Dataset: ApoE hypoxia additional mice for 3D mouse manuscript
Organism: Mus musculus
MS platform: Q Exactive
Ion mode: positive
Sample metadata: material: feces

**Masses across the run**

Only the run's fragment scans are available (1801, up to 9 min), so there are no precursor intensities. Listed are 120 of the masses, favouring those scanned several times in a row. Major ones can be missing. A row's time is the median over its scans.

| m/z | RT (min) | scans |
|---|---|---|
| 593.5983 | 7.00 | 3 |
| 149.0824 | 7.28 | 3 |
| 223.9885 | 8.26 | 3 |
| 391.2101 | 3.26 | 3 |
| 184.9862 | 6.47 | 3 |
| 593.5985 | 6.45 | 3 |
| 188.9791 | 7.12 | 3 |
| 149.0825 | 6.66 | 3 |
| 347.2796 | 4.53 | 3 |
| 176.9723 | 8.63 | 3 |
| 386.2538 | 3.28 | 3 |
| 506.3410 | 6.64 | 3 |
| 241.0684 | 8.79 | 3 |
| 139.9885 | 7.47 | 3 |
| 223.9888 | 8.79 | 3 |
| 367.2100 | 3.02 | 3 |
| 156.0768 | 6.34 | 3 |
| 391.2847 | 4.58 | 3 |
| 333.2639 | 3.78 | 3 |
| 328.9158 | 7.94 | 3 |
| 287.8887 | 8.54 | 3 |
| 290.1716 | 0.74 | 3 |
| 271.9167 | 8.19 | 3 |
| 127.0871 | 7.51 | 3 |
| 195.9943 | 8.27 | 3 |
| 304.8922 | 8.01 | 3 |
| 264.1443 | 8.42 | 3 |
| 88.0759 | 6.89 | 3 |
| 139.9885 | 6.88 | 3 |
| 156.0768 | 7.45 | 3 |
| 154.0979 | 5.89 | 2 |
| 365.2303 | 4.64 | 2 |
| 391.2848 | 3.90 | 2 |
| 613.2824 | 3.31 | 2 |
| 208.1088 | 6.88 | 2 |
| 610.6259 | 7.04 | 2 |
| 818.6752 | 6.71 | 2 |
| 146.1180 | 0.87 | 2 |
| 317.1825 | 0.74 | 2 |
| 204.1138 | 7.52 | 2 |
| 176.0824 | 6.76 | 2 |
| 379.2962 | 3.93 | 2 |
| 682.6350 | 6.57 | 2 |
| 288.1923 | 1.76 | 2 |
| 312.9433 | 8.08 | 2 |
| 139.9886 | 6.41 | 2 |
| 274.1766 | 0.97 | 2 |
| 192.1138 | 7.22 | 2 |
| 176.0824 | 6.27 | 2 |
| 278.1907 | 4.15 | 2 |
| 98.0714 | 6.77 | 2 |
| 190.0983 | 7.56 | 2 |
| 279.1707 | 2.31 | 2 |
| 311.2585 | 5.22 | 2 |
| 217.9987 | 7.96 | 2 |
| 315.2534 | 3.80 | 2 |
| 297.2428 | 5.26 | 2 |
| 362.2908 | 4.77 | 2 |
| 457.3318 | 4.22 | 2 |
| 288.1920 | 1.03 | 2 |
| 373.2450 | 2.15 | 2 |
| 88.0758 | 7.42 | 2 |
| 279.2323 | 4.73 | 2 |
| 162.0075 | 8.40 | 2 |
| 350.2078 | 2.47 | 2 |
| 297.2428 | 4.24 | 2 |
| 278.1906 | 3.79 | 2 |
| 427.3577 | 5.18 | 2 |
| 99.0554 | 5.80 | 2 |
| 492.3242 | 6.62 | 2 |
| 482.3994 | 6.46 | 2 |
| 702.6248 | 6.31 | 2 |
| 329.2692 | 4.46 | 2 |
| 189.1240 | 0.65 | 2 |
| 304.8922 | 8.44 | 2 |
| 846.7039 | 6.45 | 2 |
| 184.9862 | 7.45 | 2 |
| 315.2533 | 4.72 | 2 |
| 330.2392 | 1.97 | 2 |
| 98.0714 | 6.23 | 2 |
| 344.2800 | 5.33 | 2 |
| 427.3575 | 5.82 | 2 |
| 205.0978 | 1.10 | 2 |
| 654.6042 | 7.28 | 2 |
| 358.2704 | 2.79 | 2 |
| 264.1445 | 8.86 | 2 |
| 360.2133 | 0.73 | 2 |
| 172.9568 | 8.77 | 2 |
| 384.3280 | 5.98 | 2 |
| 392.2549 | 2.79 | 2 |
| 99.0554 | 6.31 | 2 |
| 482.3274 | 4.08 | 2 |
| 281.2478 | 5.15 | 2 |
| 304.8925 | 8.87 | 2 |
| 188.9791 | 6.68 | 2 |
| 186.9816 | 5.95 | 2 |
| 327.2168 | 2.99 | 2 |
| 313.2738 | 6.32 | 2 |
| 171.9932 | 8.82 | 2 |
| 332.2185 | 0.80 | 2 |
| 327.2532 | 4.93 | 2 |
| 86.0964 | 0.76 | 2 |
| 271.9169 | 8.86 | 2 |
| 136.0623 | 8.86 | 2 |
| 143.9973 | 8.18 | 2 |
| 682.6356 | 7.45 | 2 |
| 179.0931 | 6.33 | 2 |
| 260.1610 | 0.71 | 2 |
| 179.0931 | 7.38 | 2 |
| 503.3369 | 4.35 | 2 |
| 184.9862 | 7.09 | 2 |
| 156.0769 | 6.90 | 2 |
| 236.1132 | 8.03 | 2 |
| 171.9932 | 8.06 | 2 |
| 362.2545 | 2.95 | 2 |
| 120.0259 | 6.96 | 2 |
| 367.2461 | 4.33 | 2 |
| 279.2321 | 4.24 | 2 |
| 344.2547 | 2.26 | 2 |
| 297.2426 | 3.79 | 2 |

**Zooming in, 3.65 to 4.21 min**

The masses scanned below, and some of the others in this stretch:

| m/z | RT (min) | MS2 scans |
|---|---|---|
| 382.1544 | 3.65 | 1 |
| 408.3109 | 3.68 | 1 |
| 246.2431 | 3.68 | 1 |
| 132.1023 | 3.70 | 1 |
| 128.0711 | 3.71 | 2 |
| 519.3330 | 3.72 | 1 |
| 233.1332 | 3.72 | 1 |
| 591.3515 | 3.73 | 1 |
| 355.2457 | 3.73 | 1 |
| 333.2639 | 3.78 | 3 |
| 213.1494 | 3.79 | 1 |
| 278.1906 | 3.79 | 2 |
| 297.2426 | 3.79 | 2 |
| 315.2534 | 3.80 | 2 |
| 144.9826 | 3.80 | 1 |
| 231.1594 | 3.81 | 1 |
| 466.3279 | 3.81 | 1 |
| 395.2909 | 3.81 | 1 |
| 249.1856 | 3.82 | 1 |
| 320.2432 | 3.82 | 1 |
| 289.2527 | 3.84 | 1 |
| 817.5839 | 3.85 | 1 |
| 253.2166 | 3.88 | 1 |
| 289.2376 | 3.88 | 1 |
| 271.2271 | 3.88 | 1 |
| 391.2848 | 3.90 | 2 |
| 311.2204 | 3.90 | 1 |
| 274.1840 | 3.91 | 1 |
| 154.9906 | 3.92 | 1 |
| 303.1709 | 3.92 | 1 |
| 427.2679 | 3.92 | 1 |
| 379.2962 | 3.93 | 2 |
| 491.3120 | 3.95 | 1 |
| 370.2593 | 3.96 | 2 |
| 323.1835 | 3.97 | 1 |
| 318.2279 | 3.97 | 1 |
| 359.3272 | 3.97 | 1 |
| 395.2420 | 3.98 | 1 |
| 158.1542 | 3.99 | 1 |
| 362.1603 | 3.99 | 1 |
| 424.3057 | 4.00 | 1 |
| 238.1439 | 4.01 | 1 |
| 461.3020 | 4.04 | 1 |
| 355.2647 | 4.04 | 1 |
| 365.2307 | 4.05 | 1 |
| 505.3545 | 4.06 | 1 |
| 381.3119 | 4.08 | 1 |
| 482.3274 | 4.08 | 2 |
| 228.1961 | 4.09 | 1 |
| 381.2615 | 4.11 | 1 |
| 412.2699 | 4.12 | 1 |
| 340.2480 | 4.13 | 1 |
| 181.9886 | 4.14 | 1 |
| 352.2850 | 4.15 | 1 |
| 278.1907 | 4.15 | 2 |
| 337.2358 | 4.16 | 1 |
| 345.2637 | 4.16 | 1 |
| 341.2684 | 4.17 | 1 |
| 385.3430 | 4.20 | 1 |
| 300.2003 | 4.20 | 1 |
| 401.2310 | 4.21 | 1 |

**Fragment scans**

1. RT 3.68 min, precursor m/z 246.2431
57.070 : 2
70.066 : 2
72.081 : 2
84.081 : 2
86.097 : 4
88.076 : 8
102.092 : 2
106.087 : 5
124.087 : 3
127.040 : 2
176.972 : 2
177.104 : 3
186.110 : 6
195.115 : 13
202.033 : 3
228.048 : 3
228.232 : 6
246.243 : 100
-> Ion formula C14H32NO2+; adduct and structure open.

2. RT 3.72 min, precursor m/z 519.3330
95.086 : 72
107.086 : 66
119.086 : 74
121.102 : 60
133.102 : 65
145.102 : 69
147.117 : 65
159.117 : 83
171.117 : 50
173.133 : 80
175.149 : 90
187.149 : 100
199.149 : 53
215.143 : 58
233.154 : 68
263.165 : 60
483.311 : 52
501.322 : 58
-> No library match. Formula: undetermined. Small ions: 173.133 C13H17+, 171.117 C13H15+, 159.117 C12H15+, 147.117 C11H15+, 145.102 C11H13+, 133.102 C10H13+, 121.102 C9H13+, 119.086 C9H11+, 107.086 C8H11+, 95.086 C7H11+.

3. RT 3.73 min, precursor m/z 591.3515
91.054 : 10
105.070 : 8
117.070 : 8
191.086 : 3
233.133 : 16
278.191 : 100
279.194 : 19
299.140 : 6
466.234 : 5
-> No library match. Formula: undetermined. Small ions: 117.070 C9H9+, 105.070 C8H9+, 91.054 C7H7+.

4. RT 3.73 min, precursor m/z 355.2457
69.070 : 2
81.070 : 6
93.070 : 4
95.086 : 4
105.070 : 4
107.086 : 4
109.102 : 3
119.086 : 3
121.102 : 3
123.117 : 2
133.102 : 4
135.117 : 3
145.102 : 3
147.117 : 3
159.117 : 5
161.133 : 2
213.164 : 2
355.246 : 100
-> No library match. Formula: undetermined. Small ions: 161.133 C12H17+, 159.117 C12H15+, 147.117 C11H15+, 145.102 C11H13+, 135.117 C10H15+, 133.102 C10H13+, 123.117 C9H15+, 121.102 C9H13+, 119.086 C9H11+, 109.102 C8H13+, 107.086 C8H11+, 105.070 C8H9+, 95.086 C7H11+, 93.070 C7H9+, 81.070 C6H9+, 69.070 C5H9+.

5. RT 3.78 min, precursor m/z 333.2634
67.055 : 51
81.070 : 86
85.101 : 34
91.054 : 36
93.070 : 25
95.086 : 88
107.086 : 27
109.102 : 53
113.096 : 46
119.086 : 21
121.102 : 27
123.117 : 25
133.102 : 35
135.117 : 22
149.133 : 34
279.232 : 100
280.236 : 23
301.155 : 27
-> Ion C18H37O5+, likely [M+H]+ of C18H36O5; structure open. (p = 0.97).
Possible structures for C18H36O5 [M+H]+ (probability): CCCCCC(O)C(O)CC(O)CCCCCCCCC(=O)O (in silico), p=0.05; 9,10,13-trihydroxystearic acid, CCCCCC(O)CCC(O)C(O)CCCCCCCC(=O)O, p=0.04; 9,12,13-trihydroxyoctadecanoic acid, CCCCCC(O)C(O)CCC(O)CCCCCCCC(=O)O (in silico), p=0.03; none of these, p=0.88
Peaks: m/z 67.055 C5H7+; m/z 81.070 C6H9+; m/z 85.101 C6H13+; m/z 91.054 C7H7+; m/z 93.070 C7H9+; m/z 95.086 C7H11+; m/z 107.086 C8H11+; m/z 109.102 C8H13+; m/z 113.096 C7H13O+; m/z 119.086 C9H11+; m/z 121.102 C9H13+; m/z 123.117 C9H15+; m/z 133.102 C10H13+; m/z 135.117 C10H15+; m/z 149.133 C11H17+; m/z 279.232 C18H31O2+ (loss of 3 H2O)

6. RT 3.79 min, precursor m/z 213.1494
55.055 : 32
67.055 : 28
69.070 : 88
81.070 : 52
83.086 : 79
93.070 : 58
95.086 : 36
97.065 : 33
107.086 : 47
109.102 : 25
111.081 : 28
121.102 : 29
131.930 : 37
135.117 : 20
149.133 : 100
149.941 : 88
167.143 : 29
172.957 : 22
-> Ion formula C12H21O3+; adduct and structure open. (p = 1.00).
Peaks: m/z 55.055 C4H7+; m/z 67.055 C5H7+; m/z 69.070 C5H9+; m/z 81.070 C6H9+; m/z 83.086 C6H11+; m/z 93.070 C7H9+; m/z 95.086 C7H11+; m/z 97.065 C6H9O+; m/z 107.086 C8H11+; m/z 109.102 C8H13+; m/z 111.081 C7H11O+; m/z 121.102 C9H13+ (loss of C3H8O3); m/z 135.117 C10H15+ (loss of C2H6O3); m/z 149.133 C11H17+ (loss of CH2O2 + H2O); m/z 167.143 C11H19O+ (loss of CH2O2)

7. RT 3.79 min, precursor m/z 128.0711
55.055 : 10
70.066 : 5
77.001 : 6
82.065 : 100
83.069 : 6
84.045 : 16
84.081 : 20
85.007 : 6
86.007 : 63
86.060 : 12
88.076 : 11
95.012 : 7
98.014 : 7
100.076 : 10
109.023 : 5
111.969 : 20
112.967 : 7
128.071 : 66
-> Ion formula probably C6H10NO2+. (p = 0.90).
Peaks: m/z 55.055 C4H7+ (loss of C2H3NO2); m/z 70.066 C4H8N+ (loss of C2H2O2); m/z 82.065 C5H8N+ (loss of CH2O2); m/z 84.045 C4H6NO+ (loss of C2H4O); m/z 84.081 C5H10N+ (loss of CO2); m/z 86.060 C4H8NO+ (loss of C2H2O); m/z 100.076 C5H10NO+ (loss of CO); m/z 128.071 C6H10NO2+ precursor

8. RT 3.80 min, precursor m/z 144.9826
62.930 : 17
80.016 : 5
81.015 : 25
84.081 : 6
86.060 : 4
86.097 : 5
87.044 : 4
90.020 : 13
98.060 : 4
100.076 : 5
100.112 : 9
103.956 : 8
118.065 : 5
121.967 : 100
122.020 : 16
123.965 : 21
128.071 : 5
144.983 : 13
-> Likely inorganic or metal-containing ion. This scan alone may not settle the call. (p = 0.78)

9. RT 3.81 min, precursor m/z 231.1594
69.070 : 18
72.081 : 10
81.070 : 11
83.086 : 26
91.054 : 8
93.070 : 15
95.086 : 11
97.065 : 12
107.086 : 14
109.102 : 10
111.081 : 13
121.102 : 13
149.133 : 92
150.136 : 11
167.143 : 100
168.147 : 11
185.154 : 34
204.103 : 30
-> Ion C12H23O4+, likely [M+H]+ of C12H22O4; structure open. (p = 1.00).
Peaks: m/z 69.070 C5H9+; m/z 81.070 C6H9+; m/z 83.086 C6H11+; m/z 91.054 C7H7+; m/z 93.070 C7H9+; m/z 95.086 C7H11+; m/z 97.065 C6H9O+; m/z 107.086 C8H11+; m/z 109.102 C8H13+; m/z 111.081 C7H11O+; m/z 121.102 C9H13+; m/z 149.133 C11H17+; m/z 167.143 C11H19O+ (loss of CH2O2 + H2O); m/z 185.154 C11H21O2+ (loss of CH2O2)

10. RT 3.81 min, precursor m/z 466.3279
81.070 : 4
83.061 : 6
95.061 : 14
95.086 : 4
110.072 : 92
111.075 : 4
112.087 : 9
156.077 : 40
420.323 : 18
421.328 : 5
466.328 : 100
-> Ion formula C25H44N3O5+; adduct and structure open. (p = 0.99).
Peaks: m/z 83.061 C4H7N2+; m/z 95.061 C5H7N2+; m/z 95.086 C7H11+; m/z 110.072 C5H8N3+; m/z 112.087 C5H10N3+; m/z 156.077 C6H10N3O2+; m/z 420.323 C24H42N3O3+ (loss of CH2O2); m/z 466.328 C25H44N3O5+ precursor

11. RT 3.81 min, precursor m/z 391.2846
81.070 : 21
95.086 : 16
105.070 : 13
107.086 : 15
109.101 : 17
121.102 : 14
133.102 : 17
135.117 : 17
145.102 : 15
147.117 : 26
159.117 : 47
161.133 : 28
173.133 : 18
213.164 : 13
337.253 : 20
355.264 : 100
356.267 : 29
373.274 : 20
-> Ion C24H39O4+, likely [M+H-H2O]+ of C24H40O5; structure open. (p = 0.94).
Possible structures (probability): 3alpha,12alpha-Dihydroxy-5beta-chol-8-en-24-oic Acid, CC(CCC(=O)O)C1CCC2C3=C(CC(O)C21C)C1(C)CCC(O)CC1CC3 as [M+H]+, p=0.16; cholic acid, CC(CCC(=O)O)C1CCC2C3C(O)CC4CC(O)CCC4(C)C3CC(O)C12C as [M+H-H2O]+, p=0.10; avicholic acid, CC(CCC(=O)O)C1C(O)CC2C3C(O)CC4CC(O)CCC4(C)C3CCC21C as [M+H-H2O]+, p=0.03; none of these, p=0.71
Peaks: m/z 81.070 C6H9+; m/z 95.086 C7H11+; m/z 105.070 C8H9+; m/z 107.086 C8H11+; m/z 109.101 C8H13+; m/z 121.102 C9H13+; m/z 133.102 C10H13+; m/z 135.117 C10H15+; m/z 145.102 C11H13+; m/z 147.117 C11H15+; m/z 159.117 C12H15+; m/z 161.133 C12H17+; m/z 173.133 C13H17+; m/z 213.164 C16H21+; m/z 337.253 C24H33O+ (loss of 3 H2O); m/z 355.264 C24H35O2+ (loss of 2 H2O); m/z 373.274 C24H37O3+ (loss of H2O)

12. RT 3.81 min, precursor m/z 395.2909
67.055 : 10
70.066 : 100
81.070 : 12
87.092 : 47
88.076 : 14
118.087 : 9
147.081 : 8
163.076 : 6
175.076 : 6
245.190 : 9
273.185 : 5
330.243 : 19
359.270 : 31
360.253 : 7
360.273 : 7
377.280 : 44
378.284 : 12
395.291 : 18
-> Ion C22H39N2O4+, likely [M+H]+ of C22H38N2O4; structure open. (p = 0.84).
Peaks: m/z 67.055 C5H7+; m/z 70.066 C4H8N+; m/z 81.070 C6H9+; m/z 87.092 C4H11N2+; m/z 88.076 C4H10NO+; m/z 118.087 C5H12NO2+; m/z 147.081 C10H11O+; m/z 163.076 C10H11O2+; m/z 175.076 C11H11O2+; m/z 245.190 C17H25O+; m/z 330.243 C21H32NO2+; m/z 359.270 C22H35N2O2+ (loss of 2 H2O); m/z 360.253 C22H34NO3+ (loss of H2O + NH3); m/z 377.280 C22H37N2O3+ (loss of H2O); m/z 395.291 C22H39N2O4+ precursor

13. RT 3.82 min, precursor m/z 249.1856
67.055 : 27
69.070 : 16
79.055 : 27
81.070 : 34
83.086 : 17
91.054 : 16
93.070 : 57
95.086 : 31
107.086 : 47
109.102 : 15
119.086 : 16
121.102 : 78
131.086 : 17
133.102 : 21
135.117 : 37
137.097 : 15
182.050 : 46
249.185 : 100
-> Ion formula C16H25O2+; adduct and structure open. (p = 1.00).
Peaks: m/z 67.055 C5H7+; m/z 69.070 C5H9+; m/z 79.055 C6H7+; m/z 81.070 C6H9+; m/z 83.086 C6H11+; m/z 91.054 C7H7+; m/z 93.070 C7H9+; m/z 95.086 C7H11+; m/z 107.086 C8H11+; m/z 109.102 C8H13+; m/z 119.086 C9H11+; m/z 121.102 C9H13+; m/z 131.086 C10H11+; m/z 133.102 C10H13+; m/z 135.117 C10H15+; m/z 137.097 C9H13O+; m/z 249.185 C16H25O2+ precursor

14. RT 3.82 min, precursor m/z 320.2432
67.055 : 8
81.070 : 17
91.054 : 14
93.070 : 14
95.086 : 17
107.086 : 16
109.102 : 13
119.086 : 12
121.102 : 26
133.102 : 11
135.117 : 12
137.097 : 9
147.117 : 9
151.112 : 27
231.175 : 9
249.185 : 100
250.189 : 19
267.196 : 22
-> Ion formula C16H34NO5+; adduct and structure open. (p = 0.99).
Peaks: m/z 67.055 C5H7+; m/z 81.070 C6H9+; m/z 91.054 C7H7+; m/z 93.070 C7H9+; m/z 95.086 C7H11+; m/z 107.086 C8H11+; m/z 109.102 C8H13+; m/z 119.086 C9H11+; m/z 121.102 C9H13+; m/z 133.102 C10H13+; m/z 135.117 C10H15+; m/z 137.097 C9H13O+; m/z 147.117 C11H15+; m/z 151.112 C10H15O+; m/z 231.175 C16H23O+; m/z 249.185 C16H25O2+; m/z 267.196 C16H27O3+ (loss of 2 H2O + NH3)

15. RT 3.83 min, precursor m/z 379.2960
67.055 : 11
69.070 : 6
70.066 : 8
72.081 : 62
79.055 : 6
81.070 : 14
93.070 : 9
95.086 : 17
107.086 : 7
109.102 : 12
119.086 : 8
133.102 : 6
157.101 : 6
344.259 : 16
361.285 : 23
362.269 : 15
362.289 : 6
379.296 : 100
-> Ion C22H39N2O3+, likely [M+H]+ of C22H38N2O3; structure open. (p = 0.81).
Peaks: m/z 67.055 C5H7+; m/z 69.070 C5H9+; m/z 70.066 C4H8N+; m/z 72.081 C4H10N+; m/z 79.055 C6H7+; m/z 81.070 C6H9+; m/z 93.070 C7H9+; m/z 95.086 C7H11+; m/z 107.086 C8H11+; m/z 109.102 C8H13+; m/z 119.086 C9H11+; m/z 133.102 C10H13+; m/z 157.101 C12H13+; m/z 344.259 C22H34NO2+ (loss of H2O + NH3); m/z 361.285 C22H37N2O2+ (loss of H2O); m/z 362.269 C22H36NO3+ (loss of NH3); m/z 379.296 C22H39N2O3+ precursor

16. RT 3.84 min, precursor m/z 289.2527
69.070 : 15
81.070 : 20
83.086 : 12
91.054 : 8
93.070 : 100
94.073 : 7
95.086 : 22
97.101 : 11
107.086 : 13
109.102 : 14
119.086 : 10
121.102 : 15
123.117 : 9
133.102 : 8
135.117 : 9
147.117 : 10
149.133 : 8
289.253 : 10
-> Ion formula C20H33O+; adduct and structure open. (p = 1.00).
Peaks: m/z 69.070 C5H9+; m/z 81.070 C6H9+; m/z 83.086 C6H11+; m/z 91.054 C7H7+; m/z 93.070 C7H9+; m/z 95.086 C7H11+; m/z 97.101 C7H13+; m/z 107.086 C8H11+; m/z 109.102 C8H13+; m/z 119.086 C9H11+; m/z 121.102 C9H13+; m/z 123.117 C9H15+; m/z 133.102 C10H13+; m/z 135.117 C10H15+; m/z 147.117 C11H15+; m/z 149.133 C11H17+; m/z 289.253 C20H33O+ precursor

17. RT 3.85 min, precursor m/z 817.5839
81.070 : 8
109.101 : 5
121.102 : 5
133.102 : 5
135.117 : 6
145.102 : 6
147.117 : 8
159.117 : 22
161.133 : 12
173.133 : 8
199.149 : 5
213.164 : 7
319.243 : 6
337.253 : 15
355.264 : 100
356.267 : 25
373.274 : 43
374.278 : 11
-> Elutes with scan 11, and together they fit one molecule, C24H40O5, as [M+H-H2O]+ there and [2M+H]+ here. The ion is then C48H81O10+.
Peaks: m/z 81.070 C6H9+; m/z 109.101 C8H13+; m/z 121.102 C9H13+; m/z 133.102 C10H13+; m/z 135.117 C10H15+; m/z 145.102 C11H13+; m/z 147.117 C11H15+; m/z 159.117 C12H15+; m/z 161.133 C12H17+; m/z 173.133 C13H17+; m/z 199.149 C15H19+; m/z 213.164 C16H21+; m/z 319.243 C24H31+; m/z 337.253 C24H33O+; m/z 355.264 C24H35O2+; m/z 373.274 C24H37O3+

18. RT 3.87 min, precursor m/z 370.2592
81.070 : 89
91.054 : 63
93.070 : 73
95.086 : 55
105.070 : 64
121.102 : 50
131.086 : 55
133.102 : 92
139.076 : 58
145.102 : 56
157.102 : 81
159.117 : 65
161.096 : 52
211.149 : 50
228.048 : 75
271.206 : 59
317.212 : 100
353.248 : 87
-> Ion C20H36NO5+, likely [M+NH4]+ of C20H32O5; structure open. (p = 0.79).
Peaks: m/z 81.070 C6H9+; m/z 91.054 C7H7+; m/z 93.070 C7H9+; m/z 95.086 C7H11+; m/z 105.070 C8H9+; m/z 121.102 C9H13+; m/z 131.086 C10H11+; m/z 133.102 C10H13+; m/z 139.076 C8H11O2+; m/z 145.102 C11H13+; m/z 157.102 C12H13+; m/z 159.117 C12H15+; m/z 161.096 C11H13O+; m/z 271.206 C19H27O+; m/z 317.212 C20H29O3+ (loss of 2 H2O + NH3)

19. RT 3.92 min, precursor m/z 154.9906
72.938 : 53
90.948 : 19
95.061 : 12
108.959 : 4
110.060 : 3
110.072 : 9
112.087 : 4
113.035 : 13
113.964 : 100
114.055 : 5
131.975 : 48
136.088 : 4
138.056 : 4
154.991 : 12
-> Likely inorganic or metal-containing ion. (p = 0.80)

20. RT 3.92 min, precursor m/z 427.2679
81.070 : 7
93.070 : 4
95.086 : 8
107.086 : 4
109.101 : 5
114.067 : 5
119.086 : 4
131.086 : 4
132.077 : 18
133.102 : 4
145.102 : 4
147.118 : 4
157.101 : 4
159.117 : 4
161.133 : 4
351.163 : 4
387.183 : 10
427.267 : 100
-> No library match. Formula: undetermined. Small ions: 161.133 C12H17+, 159.117 C12H15+, 157.101 C12H13+, 147.118 C11H15+, 145.102 C11H13+, 133.102 C10H13+, 131.086 C10H11+, 119.086 C9H11+, 114.067 C4H8N3O+, 109.101 C8H13+, 107.086 C8H11+, 95.086 C7H11+, 93.070 C7H9+, 81.070 C6H9+.

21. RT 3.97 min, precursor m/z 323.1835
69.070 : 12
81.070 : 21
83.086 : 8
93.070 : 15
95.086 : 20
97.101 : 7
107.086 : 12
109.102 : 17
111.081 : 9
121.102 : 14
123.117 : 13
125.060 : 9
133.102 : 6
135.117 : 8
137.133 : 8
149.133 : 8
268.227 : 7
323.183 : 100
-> Ion C16H28NaO5+, likely [M+Na]+ of C16H28O5; structure open. This ion alone may not settle the call. (p = 0.89).
Peaks: m/z 69.070 C5H9+; m/z 81.070 C6H9+; m/z 83.086 C6H11+; m/z 93.070 C7H9+; m/z 95.086 C7H11+; m/z 97.101 C7H13+; m/z 107.086 C8H11+; m/z 109.102 C8H13+; m/z 111.081 C7H11O+; m/z 121.102 C9H13+; m/z 123.117 C9H15+; m/z 125.060 C7H9O2+; m/z 133.102 C10H13+; m/z 135.117 C10H15+; m/z 137.133 C10H17+; m/z 149.133 C11H17+; m/z 323.183 C16H28NaO5+ precursor

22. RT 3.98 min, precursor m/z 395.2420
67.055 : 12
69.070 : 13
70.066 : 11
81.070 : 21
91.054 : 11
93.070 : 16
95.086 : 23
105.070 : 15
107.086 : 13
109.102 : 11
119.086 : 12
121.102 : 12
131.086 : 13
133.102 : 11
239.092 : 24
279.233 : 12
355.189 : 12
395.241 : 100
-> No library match. Tentative formulas, best first: C21H32N4NaO2+, score 0.08. Small ions: 133.102 C10H13+, 131.086 C10H11+, 121.102 C9H13+, 119.086 C9H11+, 109.102 C8H13+, 107.086 C8H11+, 105.070 C8H9+, 95.086 C7H11+, 93.070 C7H9+, 91.054 C7H7+, 81.070 C6H9+, 70.066 C4H8N+, 69.070 C5H9+, 67.055 C5H7+.

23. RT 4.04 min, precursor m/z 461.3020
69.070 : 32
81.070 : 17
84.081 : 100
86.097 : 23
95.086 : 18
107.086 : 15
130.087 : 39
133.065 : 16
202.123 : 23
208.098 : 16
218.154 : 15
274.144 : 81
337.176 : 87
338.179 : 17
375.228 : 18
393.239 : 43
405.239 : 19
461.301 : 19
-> Ion C26H41N2O5+, likely [M+H]+ of C26H40N2O5; structure open. (p = 0.86).
Peaks: m/z 69.070 C5H9+; m/z 81.070 C6H9+; m/z 84.081 C5H10N+; m/z 86.097 C5H12N+; m/z 95.086 C7H11+; m/z 107.086 C8H11+; m/z 130.087 C6H12NO2+; m/z 133.065 C9H9O+; m/z 202.123 C13H16NO+; m/z 208.098 C11H14NO3+; m/z 218.154 C14H20NO+; m/z 274.144 C16H20NO3+; m/z 337.176 C17H25N2O5+; m/z 375.228 C21H31N2O4+ (loss of C5H10O); m/z 393.239 C21H33N2O5+ (loss of C5H8); m/z 405.239 C22H33N2O5+ (loss of C4H8); m/z 461.301 C26H41N2O5+ precursor

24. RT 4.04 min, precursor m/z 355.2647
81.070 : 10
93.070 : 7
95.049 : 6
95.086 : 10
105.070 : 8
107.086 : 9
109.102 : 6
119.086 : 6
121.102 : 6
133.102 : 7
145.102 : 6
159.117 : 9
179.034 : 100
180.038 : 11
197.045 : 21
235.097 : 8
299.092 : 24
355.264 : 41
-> Ion formula C24H35O2+; adduct and structure open. Possibly formed in the source. Some main peaks are unassigned, so the spectrum may be mixed.

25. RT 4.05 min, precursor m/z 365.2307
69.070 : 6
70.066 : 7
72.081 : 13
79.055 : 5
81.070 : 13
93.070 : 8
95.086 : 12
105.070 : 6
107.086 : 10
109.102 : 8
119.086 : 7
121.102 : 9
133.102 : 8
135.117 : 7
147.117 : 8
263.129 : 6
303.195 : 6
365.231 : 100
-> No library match. Formula: undetermined. Small ions: 147.117 C11H15+, 135.117 C10H15+, 133.102 C10H13+, 121.102 C9H13+, 119.086 C9H11+, 109.102 C8H13+, 107.086 C8H11+, 105.070 C8H9+, 95.086 C7H11+, 93.070 C7H9+, 81.070 C6H9+, 79.055 C6H7+, 72.081 C4H10N+, 70.066 C4H8N+, 69.070 C5H9+.

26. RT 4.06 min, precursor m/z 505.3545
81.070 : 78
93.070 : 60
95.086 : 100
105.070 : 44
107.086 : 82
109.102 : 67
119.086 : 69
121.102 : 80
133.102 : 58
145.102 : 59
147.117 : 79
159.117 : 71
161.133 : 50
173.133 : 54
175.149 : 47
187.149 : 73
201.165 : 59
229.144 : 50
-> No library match. Formula: undetermined. Small ions: 173.133 C13H17+, 161.133 C12H17+, 159.117 C12H15+, 147.117 C11H15+, 145.102 C11H13+, 133.102 C10H13+, 121.102 C9H13+, 119.086 C9H11+, 109.102 C8H13+, 107.086 C8H11+, 105.070 C8H9+, 95.086 C7H11+, 93.070 C7H9+, 81.070 C6H9+.

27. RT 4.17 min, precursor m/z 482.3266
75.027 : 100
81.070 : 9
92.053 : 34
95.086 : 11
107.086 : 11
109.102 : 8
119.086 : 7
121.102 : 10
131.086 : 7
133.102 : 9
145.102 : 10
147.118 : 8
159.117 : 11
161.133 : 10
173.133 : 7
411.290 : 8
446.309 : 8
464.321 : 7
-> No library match. Formula: undetermined. Small ions: 173.133 C13H17+, 161.133 C12H17+, 159.117 C12H15+, 147.118 C11H15+, 145.102 C11H13+, 133.102 C10H13+, 131.086 C10H11+, 121.102 C9H13+, 119.086 C9H11+, 109.102 C8H13+, 107.086 C8H11+, 95.086 C7H11+, 81.070 C6H9+.

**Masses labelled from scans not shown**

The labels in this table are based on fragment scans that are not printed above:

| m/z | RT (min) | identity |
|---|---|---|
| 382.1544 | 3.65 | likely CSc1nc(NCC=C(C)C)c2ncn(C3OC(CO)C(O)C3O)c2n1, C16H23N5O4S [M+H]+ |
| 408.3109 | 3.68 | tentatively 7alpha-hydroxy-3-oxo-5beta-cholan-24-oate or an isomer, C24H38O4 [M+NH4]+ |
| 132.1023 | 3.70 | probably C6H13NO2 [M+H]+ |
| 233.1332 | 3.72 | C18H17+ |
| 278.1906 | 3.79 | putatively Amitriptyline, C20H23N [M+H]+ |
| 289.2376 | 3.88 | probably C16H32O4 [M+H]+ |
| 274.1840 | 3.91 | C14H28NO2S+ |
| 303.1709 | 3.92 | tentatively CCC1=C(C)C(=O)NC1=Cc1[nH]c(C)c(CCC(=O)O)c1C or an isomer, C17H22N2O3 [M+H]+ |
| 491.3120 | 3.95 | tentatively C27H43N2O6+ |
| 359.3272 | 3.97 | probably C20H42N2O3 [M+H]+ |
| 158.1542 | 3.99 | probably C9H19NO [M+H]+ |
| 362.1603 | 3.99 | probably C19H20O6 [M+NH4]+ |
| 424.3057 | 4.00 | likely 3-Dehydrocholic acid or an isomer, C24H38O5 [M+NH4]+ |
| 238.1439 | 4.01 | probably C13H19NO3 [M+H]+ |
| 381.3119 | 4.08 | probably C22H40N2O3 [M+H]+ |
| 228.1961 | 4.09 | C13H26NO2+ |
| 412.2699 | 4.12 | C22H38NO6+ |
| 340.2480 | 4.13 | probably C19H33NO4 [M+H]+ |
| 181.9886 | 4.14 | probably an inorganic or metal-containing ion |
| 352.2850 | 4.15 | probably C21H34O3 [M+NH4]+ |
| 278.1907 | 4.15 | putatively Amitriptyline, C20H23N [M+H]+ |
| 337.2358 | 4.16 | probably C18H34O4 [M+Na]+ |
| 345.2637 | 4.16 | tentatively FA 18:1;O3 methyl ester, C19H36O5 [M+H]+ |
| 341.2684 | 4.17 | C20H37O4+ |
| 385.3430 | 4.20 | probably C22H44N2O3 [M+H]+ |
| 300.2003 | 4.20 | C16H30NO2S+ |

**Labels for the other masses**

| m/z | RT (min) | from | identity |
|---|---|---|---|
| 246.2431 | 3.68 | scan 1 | probably C14H32NO2+ |
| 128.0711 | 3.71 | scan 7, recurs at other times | tentatively C6H10NO2+ (perhaps background, or a peak's tail) |
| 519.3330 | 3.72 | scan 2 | unlabelled |
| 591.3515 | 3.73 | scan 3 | unlabelled |
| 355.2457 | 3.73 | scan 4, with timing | probably [M+Na]+ of the molecule that gives 333.2639 (C18H36O5) |
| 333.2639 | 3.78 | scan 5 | probably C18H36O5 [M+H]+ |
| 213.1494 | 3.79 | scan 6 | C12H21O3+ |
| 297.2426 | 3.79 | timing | probably [M+H-2H2O]+ of the molecule that gives 333.2639 (C18H36O5) |
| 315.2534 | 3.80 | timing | probably [M+H-H2O]+ of the molecule that gives 333.2639 (C18H36O5) |
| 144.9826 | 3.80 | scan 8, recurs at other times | probably an inorganic or metal-containing ion (perhaps background, or a peak's tail) |
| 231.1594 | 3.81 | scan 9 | probably C12H22O4 [M+H]+ |
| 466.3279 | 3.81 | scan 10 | C25H44N3O5+ |
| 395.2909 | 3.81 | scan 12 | probably C22H38N2O4 [M+H]+ |
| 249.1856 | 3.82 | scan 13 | C16H25O2+ |
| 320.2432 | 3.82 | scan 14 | C16H34NO5+ |
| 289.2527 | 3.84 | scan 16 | C20H33O+ |
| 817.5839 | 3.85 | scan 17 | C48H81O10+ |
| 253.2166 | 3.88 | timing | probably [M+H-2H2O]+ of the molecule that gives 289.2376 (C16H32O4) |
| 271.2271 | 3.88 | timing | probably [M+H-H2O]+ of the molecule that gives 289.2376 (C16H32O4) |
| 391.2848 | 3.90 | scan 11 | probably C24H40O5 [M+H-H2O]+ |
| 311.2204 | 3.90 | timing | probably [M+Na]+ of the molecule that gives 289.2376 (C16H32O4) |
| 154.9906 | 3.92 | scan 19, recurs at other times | probably an inorganic or metal-containing ion (perhaps background, or a peak's tail) |
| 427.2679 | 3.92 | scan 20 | unlabelled |
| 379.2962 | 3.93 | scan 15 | probably C22H38N2O3 [M+H]+ |
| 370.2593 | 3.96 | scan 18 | probably C20H32O5 [M+NH4]+ |
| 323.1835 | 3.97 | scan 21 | probably C16H28O5 [M+Na]+ |
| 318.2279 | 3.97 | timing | probably [M+NH4]+ of the molecule that gives 323.1835 (C16H28O5) |
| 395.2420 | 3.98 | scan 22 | unlabelled |
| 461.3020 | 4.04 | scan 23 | probably C26H40N2O5 [M+H]+ |
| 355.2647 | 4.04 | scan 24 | probably C24H35O2+ (the spectrum may be mixed) |
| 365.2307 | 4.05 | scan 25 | unlabelled |
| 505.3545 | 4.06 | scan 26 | unlabelled |
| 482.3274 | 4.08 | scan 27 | unlabelled |
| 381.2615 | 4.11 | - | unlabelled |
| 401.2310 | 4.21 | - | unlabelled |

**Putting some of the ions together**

- At 3.78 min, 4 masses probably come from one molecule, C18H36O5: 333.2639 [M+H]+, 355.2457 [M+Na]+, 315.2534 [M+H-H2O]+ and 297.2426 [M+H-2H2O]+.
- At 3.88 min, 4 masses probably come from one molecule, C16H32O4: 289.2376 [M+H]+, 311.2204 [M+Na]+, 271.2271 [M+H-H2O]+ and 253.2166 [M+H-2H2O]+.
- At 3.97 min, 2 masses probably come from one molecule, C16H28O5: 323.1835 [M+Na]+ and 318.2279 [M+NH4]+.